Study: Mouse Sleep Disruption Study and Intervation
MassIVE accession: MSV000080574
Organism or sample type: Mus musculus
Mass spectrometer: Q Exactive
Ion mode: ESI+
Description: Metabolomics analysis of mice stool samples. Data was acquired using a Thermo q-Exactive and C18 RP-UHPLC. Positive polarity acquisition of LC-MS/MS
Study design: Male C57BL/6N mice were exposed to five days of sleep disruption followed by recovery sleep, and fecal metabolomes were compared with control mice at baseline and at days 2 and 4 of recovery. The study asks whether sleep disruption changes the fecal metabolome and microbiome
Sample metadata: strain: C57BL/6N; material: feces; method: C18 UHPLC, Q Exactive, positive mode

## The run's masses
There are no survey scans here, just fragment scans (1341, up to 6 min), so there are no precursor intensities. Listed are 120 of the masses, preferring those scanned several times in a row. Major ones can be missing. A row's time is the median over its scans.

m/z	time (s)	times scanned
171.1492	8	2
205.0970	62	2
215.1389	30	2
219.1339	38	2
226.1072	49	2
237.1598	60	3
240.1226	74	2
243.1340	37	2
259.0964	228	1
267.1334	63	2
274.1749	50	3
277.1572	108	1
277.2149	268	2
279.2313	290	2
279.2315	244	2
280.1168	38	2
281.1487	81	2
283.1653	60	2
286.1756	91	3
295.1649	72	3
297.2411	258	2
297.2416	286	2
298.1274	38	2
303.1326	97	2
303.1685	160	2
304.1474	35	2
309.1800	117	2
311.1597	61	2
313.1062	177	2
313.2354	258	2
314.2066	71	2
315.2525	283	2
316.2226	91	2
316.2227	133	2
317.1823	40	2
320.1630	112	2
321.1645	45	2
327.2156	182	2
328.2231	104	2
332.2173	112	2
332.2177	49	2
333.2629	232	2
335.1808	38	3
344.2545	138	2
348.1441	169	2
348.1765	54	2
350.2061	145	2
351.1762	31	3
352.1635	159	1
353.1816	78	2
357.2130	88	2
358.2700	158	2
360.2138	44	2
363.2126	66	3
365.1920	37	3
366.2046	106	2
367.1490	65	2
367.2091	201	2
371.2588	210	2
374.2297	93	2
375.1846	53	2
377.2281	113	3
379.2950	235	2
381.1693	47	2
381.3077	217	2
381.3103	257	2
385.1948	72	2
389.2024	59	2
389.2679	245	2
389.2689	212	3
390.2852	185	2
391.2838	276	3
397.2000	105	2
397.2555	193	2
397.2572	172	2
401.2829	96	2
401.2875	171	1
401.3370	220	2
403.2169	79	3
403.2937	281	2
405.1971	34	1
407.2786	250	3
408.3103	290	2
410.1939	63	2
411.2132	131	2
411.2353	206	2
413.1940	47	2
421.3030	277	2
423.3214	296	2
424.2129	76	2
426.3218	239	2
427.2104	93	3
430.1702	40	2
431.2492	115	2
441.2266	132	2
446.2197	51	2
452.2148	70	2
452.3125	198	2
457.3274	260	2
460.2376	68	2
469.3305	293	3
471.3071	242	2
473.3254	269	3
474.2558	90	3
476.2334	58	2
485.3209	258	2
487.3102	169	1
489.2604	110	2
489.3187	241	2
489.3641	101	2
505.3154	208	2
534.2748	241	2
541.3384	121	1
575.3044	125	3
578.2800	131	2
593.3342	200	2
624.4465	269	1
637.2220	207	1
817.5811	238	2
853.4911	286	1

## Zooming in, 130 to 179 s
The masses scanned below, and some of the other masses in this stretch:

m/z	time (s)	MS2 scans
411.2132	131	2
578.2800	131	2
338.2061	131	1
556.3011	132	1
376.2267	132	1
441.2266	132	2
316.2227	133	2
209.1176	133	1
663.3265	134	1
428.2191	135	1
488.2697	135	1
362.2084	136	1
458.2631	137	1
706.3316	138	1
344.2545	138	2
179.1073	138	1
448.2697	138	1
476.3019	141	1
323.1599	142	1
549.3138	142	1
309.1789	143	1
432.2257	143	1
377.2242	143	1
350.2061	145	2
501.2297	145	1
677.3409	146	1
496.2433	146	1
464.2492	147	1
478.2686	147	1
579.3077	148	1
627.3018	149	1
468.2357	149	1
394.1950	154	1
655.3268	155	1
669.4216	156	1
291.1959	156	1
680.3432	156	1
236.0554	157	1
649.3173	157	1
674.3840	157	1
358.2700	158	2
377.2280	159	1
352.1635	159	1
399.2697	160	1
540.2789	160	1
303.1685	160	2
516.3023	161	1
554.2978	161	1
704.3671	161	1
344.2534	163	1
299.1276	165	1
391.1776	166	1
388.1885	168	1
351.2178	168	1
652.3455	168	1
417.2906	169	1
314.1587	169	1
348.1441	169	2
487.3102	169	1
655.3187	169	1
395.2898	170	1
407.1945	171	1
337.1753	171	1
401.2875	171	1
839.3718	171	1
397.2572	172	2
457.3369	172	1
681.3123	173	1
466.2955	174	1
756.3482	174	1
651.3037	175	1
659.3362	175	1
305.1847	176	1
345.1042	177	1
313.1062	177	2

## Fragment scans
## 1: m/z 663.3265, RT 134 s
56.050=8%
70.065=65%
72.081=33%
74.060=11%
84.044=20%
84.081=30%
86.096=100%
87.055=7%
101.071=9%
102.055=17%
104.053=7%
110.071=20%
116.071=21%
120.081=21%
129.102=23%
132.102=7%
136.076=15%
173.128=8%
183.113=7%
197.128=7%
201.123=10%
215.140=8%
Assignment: Best ion formula, uncertain: C26H47N8O12+. This ion alone may not settle the call.
Assigned peaks:
  m/z 56.050 C3H6N+
  m/z 70.065 C4H8N+
  m/z 72.081 C4H10N+
  m/z 74.060 C3H8NO+
  m/z 84.044 C4H6NO+
  m/z 84.081 C5H10N+
  m/z 86.096 C5H12N+
  m/z 87.055 C3H7N2O+
  m/z 101.071 C4H9N2O+
  m/z 102.055 C4H8NO2+
  m/z 110.071 C5H8N3+
  m/z 116.071 C5H10NO2+
  m/z 132.102 C6H14NO2+
  m/z 136.076 C8H10NO+
  m/z 173.128 C8H17N2O2+
  m/z 183.113 C9H15N2O2+
  m/z 197.128 C10H17N2O2+
  m/z 201.123 C9H17N2O3+
  m/z 215.140 C10H19N2O3+

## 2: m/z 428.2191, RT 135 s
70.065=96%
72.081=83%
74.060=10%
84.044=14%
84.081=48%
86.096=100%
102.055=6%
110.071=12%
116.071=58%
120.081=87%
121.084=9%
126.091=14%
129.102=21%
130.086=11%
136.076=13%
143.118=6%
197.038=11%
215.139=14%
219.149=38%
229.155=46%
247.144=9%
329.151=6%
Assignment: Tentatively Val-Phe-Tyr, CC(C)C(N)C(=O)NC(Cc1ccccc1)C(=O)NC(Cc1ccc(O)cc1)C(=O)O or a related isomer (C23H29N3O5, [M+H]+). Class: Polypeptides.
Assigned peaks:
  m/z 70.065 C4H8N+
  m/z 72.081 C4H10N+
  m/z 74.060 C3H8NO+
  m/z 84.044 C4H6NO+
  m/z 84.081 C5H10N+
  m/z 86.096 C5H12N+
  m/z 102.055 C4H8NO2+
  m/z 110.071 C5H8N3+
  m/z 116.071 C5H10NO2+
  m/z 126.091 C7H12NO+
  m/z 136.076 C8H10NO+
  m/z 143.118 C7H15N2O+
  m/z 215.139 C10H19N2O3+
  m/z 219.149 C13H19N2O+
  m/z 229.155 C11H21N2O3+
  m/z 247.144 C14H19N2O2+
  m/z 329.151 C18H21N2O4+ (C5H9NO lost)

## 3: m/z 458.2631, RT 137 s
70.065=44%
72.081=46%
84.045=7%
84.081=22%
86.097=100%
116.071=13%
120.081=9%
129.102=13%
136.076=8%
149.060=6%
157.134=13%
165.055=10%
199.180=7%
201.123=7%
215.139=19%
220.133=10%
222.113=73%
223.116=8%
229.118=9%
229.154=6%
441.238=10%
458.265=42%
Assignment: Likely formula C25H35N3O5 ([M+H]+, ion C25H36N3O5+). Class: Phenols.
Assigned peaks:
  m/z 70.065 C4H8N+
  m/z 72.081 C4H10N+
  m/z 84.045 C4H6NO+
  m/z 84.081 C5H10N+
  m/z 86.097 C5H12N+
  m/z 116.071 C5H10NO2+
  m/z 136.076 C8H10NO+
  m/z 149.060 C9H9O2+
  m/z 157.134 C8H17N2O+
  m/z 165.055 C9H9O3+
  m/z 199.180 C11H23N2O+
  m/z 201.123 C9H17N2O3+
  m/z 215.139 C10H19N2O3+
  m/z 220.133 C13H18NO2+
  m/z 222.113 C12H16NO3+
  m/z 229.118 C10H17N2O4+
  m/z 229.154 C11H21N2O3+
  m/z 441.238 C25H33N2O5+ (NH3 lost)
  m/z 458.265 C25H36N3O5+ (precursor)
Possible structures for C25H35N3O5 [M+H]+ (probability):
  NCCCCN(CCCNC(=O)CCc1ccc(O)c(O)c1)C(=O)CCc1ccc(O)cc1 (in silico): 0.06
  O=C(CCc1ccc(O)cc1)NCCCCNCCCNC(=O)CCc1ccc(O)c(O)c1 (in silico): 0.05
  not listed: 0.89

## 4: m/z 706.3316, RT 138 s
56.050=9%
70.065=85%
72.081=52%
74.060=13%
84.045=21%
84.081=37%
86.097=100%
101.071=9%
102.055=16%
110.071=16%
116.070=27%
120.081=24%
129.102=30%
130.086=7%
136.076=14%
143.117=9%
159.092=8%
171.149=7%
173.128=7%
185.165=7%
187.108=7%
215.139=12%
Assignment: Low-mass fragments fit 159.092 C10H11N2+, 116.070 C5H10NO2+, 102.055 C4H8NO2+, 101.071 C4H9N2O+, 86.097 C5H12N+, 84.081 C5H10N+, 84.045 C4H6NO+, 74.060 C3H8NO+, 72.081 C4H10N+, 70.065 C4H8N+, 56.050 C3H6N+.

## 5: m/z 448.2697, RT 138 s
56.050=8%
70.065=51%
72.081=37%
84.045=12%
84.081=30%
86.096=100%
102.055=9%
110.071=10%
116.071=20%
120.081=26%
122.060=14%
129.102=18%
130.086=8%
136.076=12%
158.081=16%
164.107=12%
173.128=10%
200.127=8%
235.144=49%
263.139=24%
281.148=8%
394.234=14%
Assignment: Low-mass fragments fit 116.071 C5H10NO2+, 102.055 C4H8NO2+, 86.096 C5H12N+, 84.081 C5H10N+, 84.045 C4H6NO+, 72.081 C4H10N+, 70.065 C4H8N+, 56.050 C3H6N+.

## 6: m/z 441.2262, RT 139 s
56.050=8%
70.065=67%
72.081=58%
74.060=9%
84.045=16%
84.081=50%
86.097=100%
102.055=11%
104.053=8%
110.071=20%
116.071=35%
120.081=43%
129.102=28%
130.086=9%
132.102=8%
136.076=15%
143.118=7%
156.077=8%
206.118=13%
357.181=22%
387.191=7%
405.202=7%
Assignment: Low-mass fragments fit 116.071 C5H10NO2+, 102.055 C4H8NO2+, 86.097 C5H12N+, 84.081 C5H10N+, 84.045 C4H6NO+, 74.060 C3H8NO+, 72.081 C4H10N+, 70.065 C4H8N+, 56.050 C3H6N+.

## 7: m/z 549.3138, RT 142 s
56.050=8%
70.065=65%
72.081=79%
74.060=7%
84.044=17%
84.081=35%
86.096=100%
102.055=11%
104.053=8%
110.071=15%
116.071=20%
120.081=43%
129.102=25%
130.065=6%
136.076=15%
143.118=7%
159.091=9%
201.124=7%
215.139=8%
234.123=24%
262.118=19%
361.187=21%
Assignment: Low-mass fragments fit 159.091 C10H11N2+, 130.065 C9H8N+, 116.071 C5H10NO2+, 102.055 C4H8NO2+, 86.096 C5H12N+, 84.081 C5H10N+, 84.044 C4H6NO+, 74.060 C3H8NO+, 72.081 C4H10N+, 70.065 C4H8N+, 56.050 C3H6N+.

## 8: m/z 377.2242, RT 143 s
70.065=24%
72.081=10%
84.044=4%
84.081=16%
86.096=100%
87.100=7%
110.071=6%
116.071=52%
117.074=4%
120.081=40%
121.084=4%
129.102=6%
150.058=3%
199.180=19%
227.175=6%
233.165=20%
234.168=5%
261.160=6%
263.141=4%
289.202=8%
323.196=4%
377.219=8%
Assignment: Low-mass fragments fit 116.071 C5H10NO2+, 86.096 C5H12N+, 84.081 C5H10N+, 72.081 C4H10N+, 70.065 C4H8N+. Ranked ion formulas (unconfirmed): C21H33N2O2S+, score 0.16.

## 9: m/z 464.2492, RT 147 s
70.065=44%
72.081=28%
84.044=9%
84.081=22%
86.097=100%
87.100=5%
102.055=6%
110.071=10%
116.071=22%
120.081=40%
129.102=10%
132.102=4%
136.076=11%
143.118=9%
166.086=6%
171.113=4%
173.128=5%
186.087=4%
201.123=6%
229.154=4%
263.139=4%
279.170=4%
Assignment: The ion is C25H35N3NaO4+. This ion alone may not settle the call.
Assigned peaks:
  m/z 70.065 C4H8N+
  m/z 72.081 C4H10N+
  m/z 84.044 C4H6NO+
  m/z 84.081 C5H10N+
  m/z 86.097 C5H12N+
  m/z 102.055 C4H8NO2+
  m/z 110.071 C5H8N3+
  m/z 116.071 C5H10NO2+
  m/z 132.102 C6H14NO2+
  m/z 136.076 C8H10NO+
  m/z 143.118 C7H15N2O+
  m/z 166.086 C9H12NO2+
  m/z 171.113 C8H15N2O2+
  m/z 173.128 C8H17N2O2+
  m/z 186.087 C7H12N3O3+
  m/z 201.123 C9H17N2O3+
  m/z 229.154 C11H21N2O3+

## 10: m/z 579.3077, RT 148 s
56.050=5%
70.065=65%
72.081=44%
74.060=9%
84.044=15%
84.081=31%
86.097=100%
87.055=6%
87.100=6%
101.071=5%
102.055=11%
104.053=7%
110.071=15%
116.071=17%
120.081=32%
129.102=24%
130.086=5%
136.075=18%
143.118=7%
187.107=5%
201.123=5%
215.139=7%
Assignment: Low-mass fragments fit 143.118 C7H15N2O+, 116.071 C5H10NO2+, 102.055 C4H8NO2+, 101.071 C4H9N2O+, 87.055 C3H7N2O+, 86.097 C5H12N+, 84.081 C5H10N+, 84.044 C4H6NO+, 74.060 C3H8NO+, 72.081 C4H10N+, 70.065 C4H8N+, 56.050 C3H6N+.

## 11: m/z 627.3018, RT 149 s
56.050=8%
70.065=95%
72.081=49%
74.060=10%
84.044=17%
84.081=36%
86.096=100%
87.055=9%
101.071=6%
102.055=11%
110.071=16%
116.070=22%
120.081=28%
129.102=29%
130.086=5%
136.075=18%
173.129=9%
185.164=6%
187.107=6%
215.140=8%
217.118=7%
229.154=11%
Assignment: Low-mass fragments fit 116.070 C5H10NO2+, 102.055 C4H8NO2+, 101.071 C4H9N2O+, 87.055 C3H7N2O+, 86.096 C5H12N+, 84.081 C5H10N+, 84.044 C4H6NO+, 74.060 C3H8NO+, 72.081 C4H10N+, 70.065 C4H8N+, 56.050 C3H6N+.

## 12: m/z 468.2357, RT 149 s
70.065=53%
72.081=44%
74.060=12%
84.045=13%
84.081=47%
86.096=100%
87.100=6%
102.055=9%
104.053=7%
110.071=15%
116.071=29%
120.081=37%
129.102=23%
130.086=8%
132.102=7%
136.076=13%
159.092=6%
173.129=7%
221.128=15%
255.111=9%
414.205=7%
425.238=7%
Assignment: Low-mass fragments fit 159.092 C10H11N2+, 132.102 C6H14NO2+, 116.071 C5H10NO2+, 102.055 C4H8NO2+, 86.096 C5H12N+, 84.081 C5H10N+, 84.045 C4H6NO+, 74.060 C3H8NO+, 72.081 C4H10N+, 70.065 C4H8N+. Ranked ion formulas (unconfirmed): C19H38N3O8S+, score 0.09.

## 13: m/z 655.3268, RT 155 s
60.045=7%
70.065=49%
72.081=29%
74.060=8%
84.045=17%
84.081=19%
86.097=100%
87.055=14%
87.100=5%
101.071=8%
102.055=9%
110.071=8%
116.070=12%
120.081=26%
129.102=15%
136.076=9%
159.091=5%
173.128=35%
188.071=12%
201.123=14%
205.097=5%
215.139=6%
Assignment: Best ion formula, uncertain: C27H48N6NaO11+. This ion alone may not settle the call.
Assigned peaks:
  m/z 60.045 C2H6NO+
  m/z 70.065 C4H8N+
  m/z 72.081 C4H10N+
  m/z 74.060 C3H8NO+
  m/z 84.045 C4H6NO+
  m/z 84.081 C5H10N+
  m/z 86.097 C5H12N+
  m/z 87.055 C3H7N2O+
  m/z 101.071 C4H9N2O+
  m/z 102.055 C4H8NO2+
  m/z 110.071 C5H8N3+
  m/z 116.070 C5H10NO2+
  m/z 136.076 C8H10NO+
  m/z 159.091 C10H11N2+
  m/z 173.128 C8H17N2O2+
  m/z 188.071 C11H10NO2+
  m/z 201.123 C9H17N2O3+
  m/z 205.097 C11H13N2O2+
  m/z 215.139 C10H19N2O3+

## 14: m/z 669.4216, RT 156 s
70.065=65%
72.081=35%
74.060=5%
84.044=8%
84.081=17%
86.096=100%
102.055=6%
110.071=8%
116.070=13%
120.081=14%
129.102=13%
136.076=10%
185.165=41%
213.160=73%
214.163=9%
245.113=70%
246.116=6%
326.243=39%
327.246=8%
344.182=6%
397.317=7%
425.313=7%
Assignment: Low-mass fragments fit 116.070 C5H10NO2+, 102.055 C4H8NO2+, 86.096 C5H12N+, 84.081 C5H10N+, 84.044 C4H6NO+, 72.081 C4H10N+, 70.065 C4H8N+.

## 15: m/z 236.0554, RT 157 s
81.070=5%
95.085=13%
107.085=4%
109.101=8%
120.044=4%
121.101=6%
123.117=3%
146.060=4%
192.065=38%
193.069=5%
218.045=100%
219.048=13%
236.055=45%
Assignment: Likely formula C11H9NO5 ([M+H]+, ion C11H10NO5+).
Assigned peaks:
  m/z 120.044 C7H6NO+
  m/z 192.065 C10H10NO3+ (CO2 lost)
  m/z 218.045 C11H8NO4+ (H2O lost)
  m/z 236.055 C11H10NO5+ (precursor)

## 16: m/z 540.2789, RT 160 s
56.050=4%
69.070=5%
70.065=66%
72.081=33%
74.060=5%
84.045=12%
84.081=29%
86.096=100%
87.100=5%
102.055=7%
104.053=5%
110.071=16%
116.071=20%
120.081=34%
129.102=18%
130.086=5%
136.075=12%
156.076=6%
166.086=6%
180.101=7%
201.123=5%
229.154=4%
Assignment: Low-mass fragments fit 156.076 C6H10N3O2+, 116.071 C5H10NO2+, 102.055 C4H8NO2+, 86.096 C5H12N+, 84.081 C5H10N+, 84.045 C4H6NO+, 74.060 C3H8NO+, 72.081 C4H10N+, 70.065 C4H8N+, 69.070 C5H9+.

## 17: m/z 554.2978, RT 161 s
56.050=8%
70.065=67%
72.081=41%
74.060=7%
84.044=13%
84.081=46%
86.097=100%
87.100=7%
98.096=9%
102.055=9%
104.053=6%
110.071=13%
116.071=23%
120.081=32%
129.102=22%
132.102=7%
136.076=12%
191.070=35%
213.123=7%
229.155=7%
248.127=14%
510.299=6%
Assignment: Low-mass fragments fit 116.071 C5H10NO2+, 102.055 C4H8NO2+, 98.096 C6H12N+, 86.097 C5H12N+, 84.081 C5H10N+, 84.044 C4H6NO+, 74.060 C3H8NO+, 72.081 C4H10N+, 70.065 C4H8N+, 56.050 C3H6N+.

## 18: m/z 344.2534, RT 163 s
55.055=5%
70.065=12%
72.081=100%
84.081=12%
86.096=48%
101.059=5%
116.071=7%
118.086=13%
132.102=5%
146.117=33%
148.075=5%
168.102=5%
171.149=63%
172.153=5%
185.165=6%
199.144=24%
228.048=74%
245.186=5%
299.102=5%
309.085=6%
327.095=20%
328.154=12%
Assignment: Likely formula C17H33N3O4 ([M+H]+, ion C17H34N3O4+). Class: Polypeptides.
Assigned peaks:
  m/z 55.055 C4H7+
  m/z 70.065 C4H8N+
  m/z 72.081 C4H10N+
  m/z 84.081 C5H10N+
  m/z 86.096 C5H12N+
  m/z 101.059 C5H9O2+
  m/z 116.071 C5H10NO2+
  m/z 118.086 C5H12NO2+
  m/z 132.102 C6H14NO2+
  m/z 146.117 C7H16NO2+
  m/z 148.075 C9H10NO+
  m/z 168.102 C9H14NO2+
  m/z 171.149 C9H19N2O+
  m/z 185.165 C10H21N2O+
  m/z 199.144 C10H19N2O2+
  m/z 245.186 C12H25N2O3+ (C5H9NO lost)
Possible structures for C17H33N3O4 [M+H]+ (probability):
  CCC(C)C(NC(=O)C(NC(=O)C(N)C(C)C)C(C)C)C(=O)OC (in silico): 0.10
  not listed: 0.90

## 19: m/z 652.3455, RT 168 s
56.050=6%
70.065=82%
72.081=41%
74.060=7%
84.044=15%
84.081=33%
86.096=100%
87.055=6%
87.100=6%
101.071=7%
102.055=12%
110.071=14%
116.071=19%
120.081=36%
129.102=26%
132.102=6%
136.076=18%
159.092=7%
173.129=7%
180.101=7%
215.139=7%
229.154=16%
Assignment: Low-mass fragments fit 159.092 C10H11N2+, 116.071 C5H10NO2+, 102.055 C4H8NO2+, 101.071 C4H9N2O+, 87.055 C3H7N2O+, 86.096 C5H12N+, 84.081 C5H10N+, 84.044 C4H6NO+, 74.060 C3H8NO+, 72.081 C4H10N+, 70.065 C4H8N+, 56.050 C3H6N+.

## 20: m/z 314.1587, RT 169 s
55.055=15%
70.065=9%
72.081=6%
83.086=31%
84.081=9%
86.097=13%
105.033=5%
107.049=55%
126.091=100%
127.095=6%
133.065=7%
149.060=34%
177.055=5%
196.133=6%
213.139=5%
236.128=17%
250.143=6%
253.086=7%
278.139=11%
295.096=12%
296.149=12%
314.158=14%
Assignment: The ion is C15H24NO6+.
Assigned peaks:
  m/z 55.055 C4H7+
  m/z 70.065 C4H8N+
  m/z 72.081 C4H10N+
  m/z 83.086 C6H11+
  m/z 84.081 C5H10N+
  m/z 86.097 C5H12N+
  m/z 105.033 C7H5O+
  m/z 107.049 C7H7O+
  m/z 126.091 C7H12NO+
  m/z 133.065 C9H9O+
  m/z 149.060 C9H9O2+
  m/z 196.133 C11H18NO2+
  m/z 236.128 C13H18NO3+ (C2H6O3 lost)
  m/z 250.143 C14H20NO3+ (CH2O2 + H2O lost)
  m/z 278.139 C15H20NO4+ (2 H2O lost)
  m/z 296.149 C15H22NO5+ (H2O lost)
  m/z 314.158 C15H24NO6+ (precursor)

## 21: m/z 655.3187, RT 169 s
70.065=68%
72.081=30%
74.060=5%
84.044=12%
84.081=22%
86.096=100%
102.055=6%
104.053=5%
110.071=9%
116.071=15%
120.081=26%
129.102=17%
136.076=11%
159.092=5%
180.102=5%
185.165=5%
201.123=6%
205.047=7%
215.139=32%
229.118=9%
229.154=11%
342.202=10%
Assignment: Low-mass fragments fit 136.076 C8H10NO+, 116.071 C5H10NO2+, 102.055 C4H8NO2+, 86.096 C5H12N+, 84.081 C5H10N+, 84.044 C4H6NO+, 72.081 C4H10N+, 70.065 C4H8N+. Ranked ion formulas (unconfirmed): C33H48N2NaO10+, score 0.10.

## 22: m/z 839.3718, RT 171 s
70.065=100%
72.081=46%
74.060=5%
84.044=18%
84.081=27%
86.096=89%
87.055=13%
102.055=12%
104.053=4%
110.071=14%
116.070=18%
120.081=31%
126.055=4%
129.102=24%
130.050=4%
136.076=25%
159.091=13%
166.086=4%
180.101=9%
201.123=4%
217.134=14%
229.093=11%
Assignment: Low-mass fragments fit 159.091 C10H11N2+, 116.070 C5H10NO2+, 102.055 C4H8NO2+, 87.055 C3H7N2O+, 86.096 C5H12N+, 84.081 C5H10N+, 84.044 C4H6NO+, 72.081 C4H10N+, 70.065 C4H8N+.

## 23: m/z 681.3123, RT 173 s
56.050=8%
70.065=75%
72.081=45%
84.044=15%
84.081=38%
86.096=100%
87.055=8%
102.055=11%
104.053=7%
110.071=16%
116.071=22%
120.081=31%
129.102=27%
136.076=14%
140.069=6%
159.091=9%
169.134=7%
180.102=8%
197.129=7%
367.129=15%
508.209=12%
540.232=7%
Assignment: Low-mass fragments fit 169.134 C9H17N2O+, 159.091 C10H11N2+, 116.071 C5H10NO2+, 102.055 C4H8NO2+, 87.055 C3H7N2O+, 86.096 C5H12N+, 84.081 C5H10N+, 84.044 C4H6NO+, 72.081 C4H10N+, 70.065 C4H8N+, 56.050 C3H6N+.

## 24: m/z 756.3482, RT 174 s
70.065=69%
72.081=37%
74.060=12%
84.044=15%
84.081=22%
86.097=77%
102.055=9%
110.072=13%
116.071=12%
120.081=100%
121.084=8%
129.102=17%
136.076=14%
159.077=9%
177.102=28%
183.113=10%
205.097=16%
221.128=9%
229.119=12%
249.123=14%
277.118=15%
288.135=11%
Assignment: Low-mass fragments fit 136.076 C8H10NO+, 116.071 C5H10NO2+, 102.055 C4H8NO2+, 86.097 C5H12N+, 84.081 C5H10N+, 84.044 C4H6NO+, 74.060 C3H8NO+, 72.081 C4H10N+, 70.065 C4H8N+. Ranked ion formulas (unconfirmed): C43H54N3O5S2+, score 0.25.

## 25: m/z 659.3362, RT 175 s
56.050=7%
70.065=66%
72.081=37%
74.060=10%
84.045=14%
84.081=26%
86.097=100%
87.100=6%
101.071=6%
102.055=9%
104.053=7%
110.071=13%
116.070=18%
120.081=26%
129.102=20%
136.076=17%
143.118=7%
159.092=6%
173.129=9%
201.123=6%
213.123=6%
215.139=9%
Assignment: The ion is C32H47N6O9+.
Assigned peaks:
  m/z 56.050 C3H6N+
  m/z 70.065 C4H8N+
  m/z 72.081 C4H10N+
  m/z 74.060 C3H8NO+
  m/z 84.045 C4H6NO+
  m/z 84.081 C5H10N+
  m/z 86.097 C5H12N+
  m/z 101.071 C4H9N2O+
  m/z 102.055 C4H8NO2+
  m/z 110.071 C5H8N3+
  m/z 116.070 C5H10NO2+
  m/z 136.076 C8H10NO+
  m/z 143.118 C7H15N2O+
  m/z 159.092 C10H11N2+
  m/z 173.129 C8H17N2O2+
  m/z 201.123 C9H17N2O3+
  m/z 213.123 C10H17N2O3+
  m/z 215.139 C10H19N2O3+

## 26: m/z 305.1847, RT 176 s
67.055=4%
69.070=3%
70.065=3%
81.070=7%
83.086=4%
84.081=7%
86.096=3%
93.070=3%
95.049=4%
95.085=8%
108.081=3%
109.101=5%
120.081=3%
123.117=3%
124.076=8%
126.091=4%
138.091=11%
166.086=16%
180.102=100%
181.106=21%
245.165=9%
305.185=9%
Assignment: The ion is C17H25N2O3+.
Assigned peaks:
  m/z 67.055 C5H7+
  m/z 81.070 C6H9+
  m/z 84.081 C5H10N+
  m/z 95.049 C6H7O+
  m/z 95.085 C7H11+
  m/z 109.101 C8H13+
  m/z 124.076 C7H10NO+
  m/z 138.091 C8H12NO+
  m/z 166.086 C9H12NO2+
  m/z 180.102 C10H14NO2+
  m/z 245.165 C15H21N2O+ (C2H4O2 lost)
  m/z 305.185 C17H25N2O3+ (precursor)

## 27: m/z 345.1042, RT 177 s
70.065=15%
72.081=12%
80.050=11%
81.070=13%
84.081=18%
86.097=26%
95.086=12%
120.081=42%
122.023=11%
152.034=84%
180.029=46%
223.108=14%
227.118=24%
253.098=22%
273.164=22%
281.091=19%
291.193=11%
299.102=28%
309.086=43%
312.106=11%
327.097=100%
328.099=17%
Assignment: Low-mass fragments fit 95.086 C7H11+, 86.097 C5H12N+, 84.081 C5H10N+, 81.070 C6H9+, 80.050 C5H6N+, 72.081 C4H10N+, 70.065 C4H8N+. Ranked ion formulas (unconfirmed): C15H18N2NaO6+, score 0.22.

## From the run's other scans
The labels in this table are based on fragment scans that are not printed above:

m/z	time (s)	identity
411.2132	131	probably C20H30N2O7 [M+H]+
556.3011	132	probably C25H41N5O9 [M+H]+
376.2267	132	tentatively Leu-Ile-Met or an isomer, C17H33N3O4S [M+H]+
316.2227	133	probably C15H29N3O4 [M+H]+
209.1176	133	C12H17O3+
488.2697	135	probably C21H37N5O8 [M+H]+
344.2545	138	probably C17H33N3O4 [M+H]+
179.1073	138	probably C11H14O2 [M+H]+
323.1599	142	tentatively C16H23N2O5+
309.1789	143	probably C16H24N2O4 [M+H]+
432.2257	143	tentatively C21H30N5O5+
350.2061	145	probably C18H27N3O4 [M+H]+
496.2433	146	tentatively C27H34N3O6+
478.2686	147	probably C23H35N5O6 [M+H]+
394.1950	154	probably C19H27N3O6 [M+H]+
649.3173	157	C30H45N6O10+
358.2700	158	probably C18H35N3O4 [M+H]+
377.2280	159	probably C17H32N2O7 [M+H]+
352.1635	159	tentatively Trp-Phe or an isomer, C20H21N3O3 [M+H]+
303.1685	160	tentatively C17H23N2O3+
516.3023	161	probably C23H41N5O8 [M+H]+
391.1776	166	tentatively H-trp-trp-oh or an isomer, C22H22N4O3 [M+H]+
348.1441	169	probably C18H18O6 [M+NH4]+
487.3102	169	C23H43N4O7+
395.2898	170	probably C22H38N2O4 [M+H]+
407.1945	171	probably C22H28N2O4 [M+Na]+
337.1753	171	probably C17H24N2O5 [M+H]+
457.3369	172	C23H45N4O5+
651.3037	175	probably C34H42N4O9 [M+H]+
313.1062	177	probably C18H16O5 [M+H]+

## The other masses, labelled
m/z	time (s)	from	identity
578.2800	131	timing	probably [M+Na]+ of the molecule that gives 556.3011 (C25H41N5O9)
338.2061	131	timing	probably [M+Na]+ of the molecule that gives 316.2227 (C15H29N3O4)
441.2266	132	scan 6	not assigned
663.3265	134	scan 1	tentatively C26H47N8O12+
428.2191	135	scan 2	tentatively Val-Phe-Tyr or an isomer, C23H29N3O5 [M+H]+
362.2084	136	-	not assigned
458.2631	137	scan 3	probably C25H35N3O5 [M+H]+
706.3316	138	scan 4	not assigned
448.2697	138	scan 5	not assigned
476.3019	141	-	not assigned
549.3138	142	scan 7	not assigned
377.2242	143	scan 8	not assigned
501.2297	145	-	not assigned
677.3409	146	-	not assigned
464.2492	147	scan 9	probably C25H35N3NaO4+
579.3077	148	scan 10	not assigned
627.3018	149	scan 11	not assigned
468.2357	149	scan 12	not assigned
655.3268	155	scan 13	tentatively C27H48N6NaO11+
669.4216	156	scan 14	not assigned
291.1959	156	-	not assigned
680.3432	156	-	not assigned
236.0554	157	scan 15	probably C11H9NO5 [M+H]+
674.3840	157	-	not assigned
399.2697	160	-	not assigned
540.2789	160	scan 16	not assigned
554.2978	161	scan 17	not assigned
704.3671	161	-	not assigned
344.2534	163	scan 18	probably C17H33N3O4 [M+H]+
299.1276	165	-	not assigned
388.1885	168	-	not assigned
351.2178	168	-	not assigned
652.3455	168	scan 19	not assigned
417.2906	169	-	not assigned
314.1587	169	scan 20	C15H24NO6+
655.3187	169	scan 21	not assigned
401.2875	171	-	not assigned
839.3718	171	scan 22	not assigned
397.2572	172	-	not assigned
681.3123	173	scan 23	not assigned
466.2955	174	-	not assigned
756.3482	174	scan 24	not assigned
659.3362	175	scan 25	C32H47N6O9+
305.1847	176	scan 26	C17H25N2O3+
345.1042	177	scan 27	not assigned

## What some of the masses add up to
- At 132 s, 2 masses probably come from one molecule, C25H41N5O9: 556.3011 [M+H]+ and 578.2800 [M+Na]+.
- At 133 s, 2 masses probably come from one molecule, C15H29N3O4: 316.2227 [M+H]+ and 338.2061 [M+Na]+.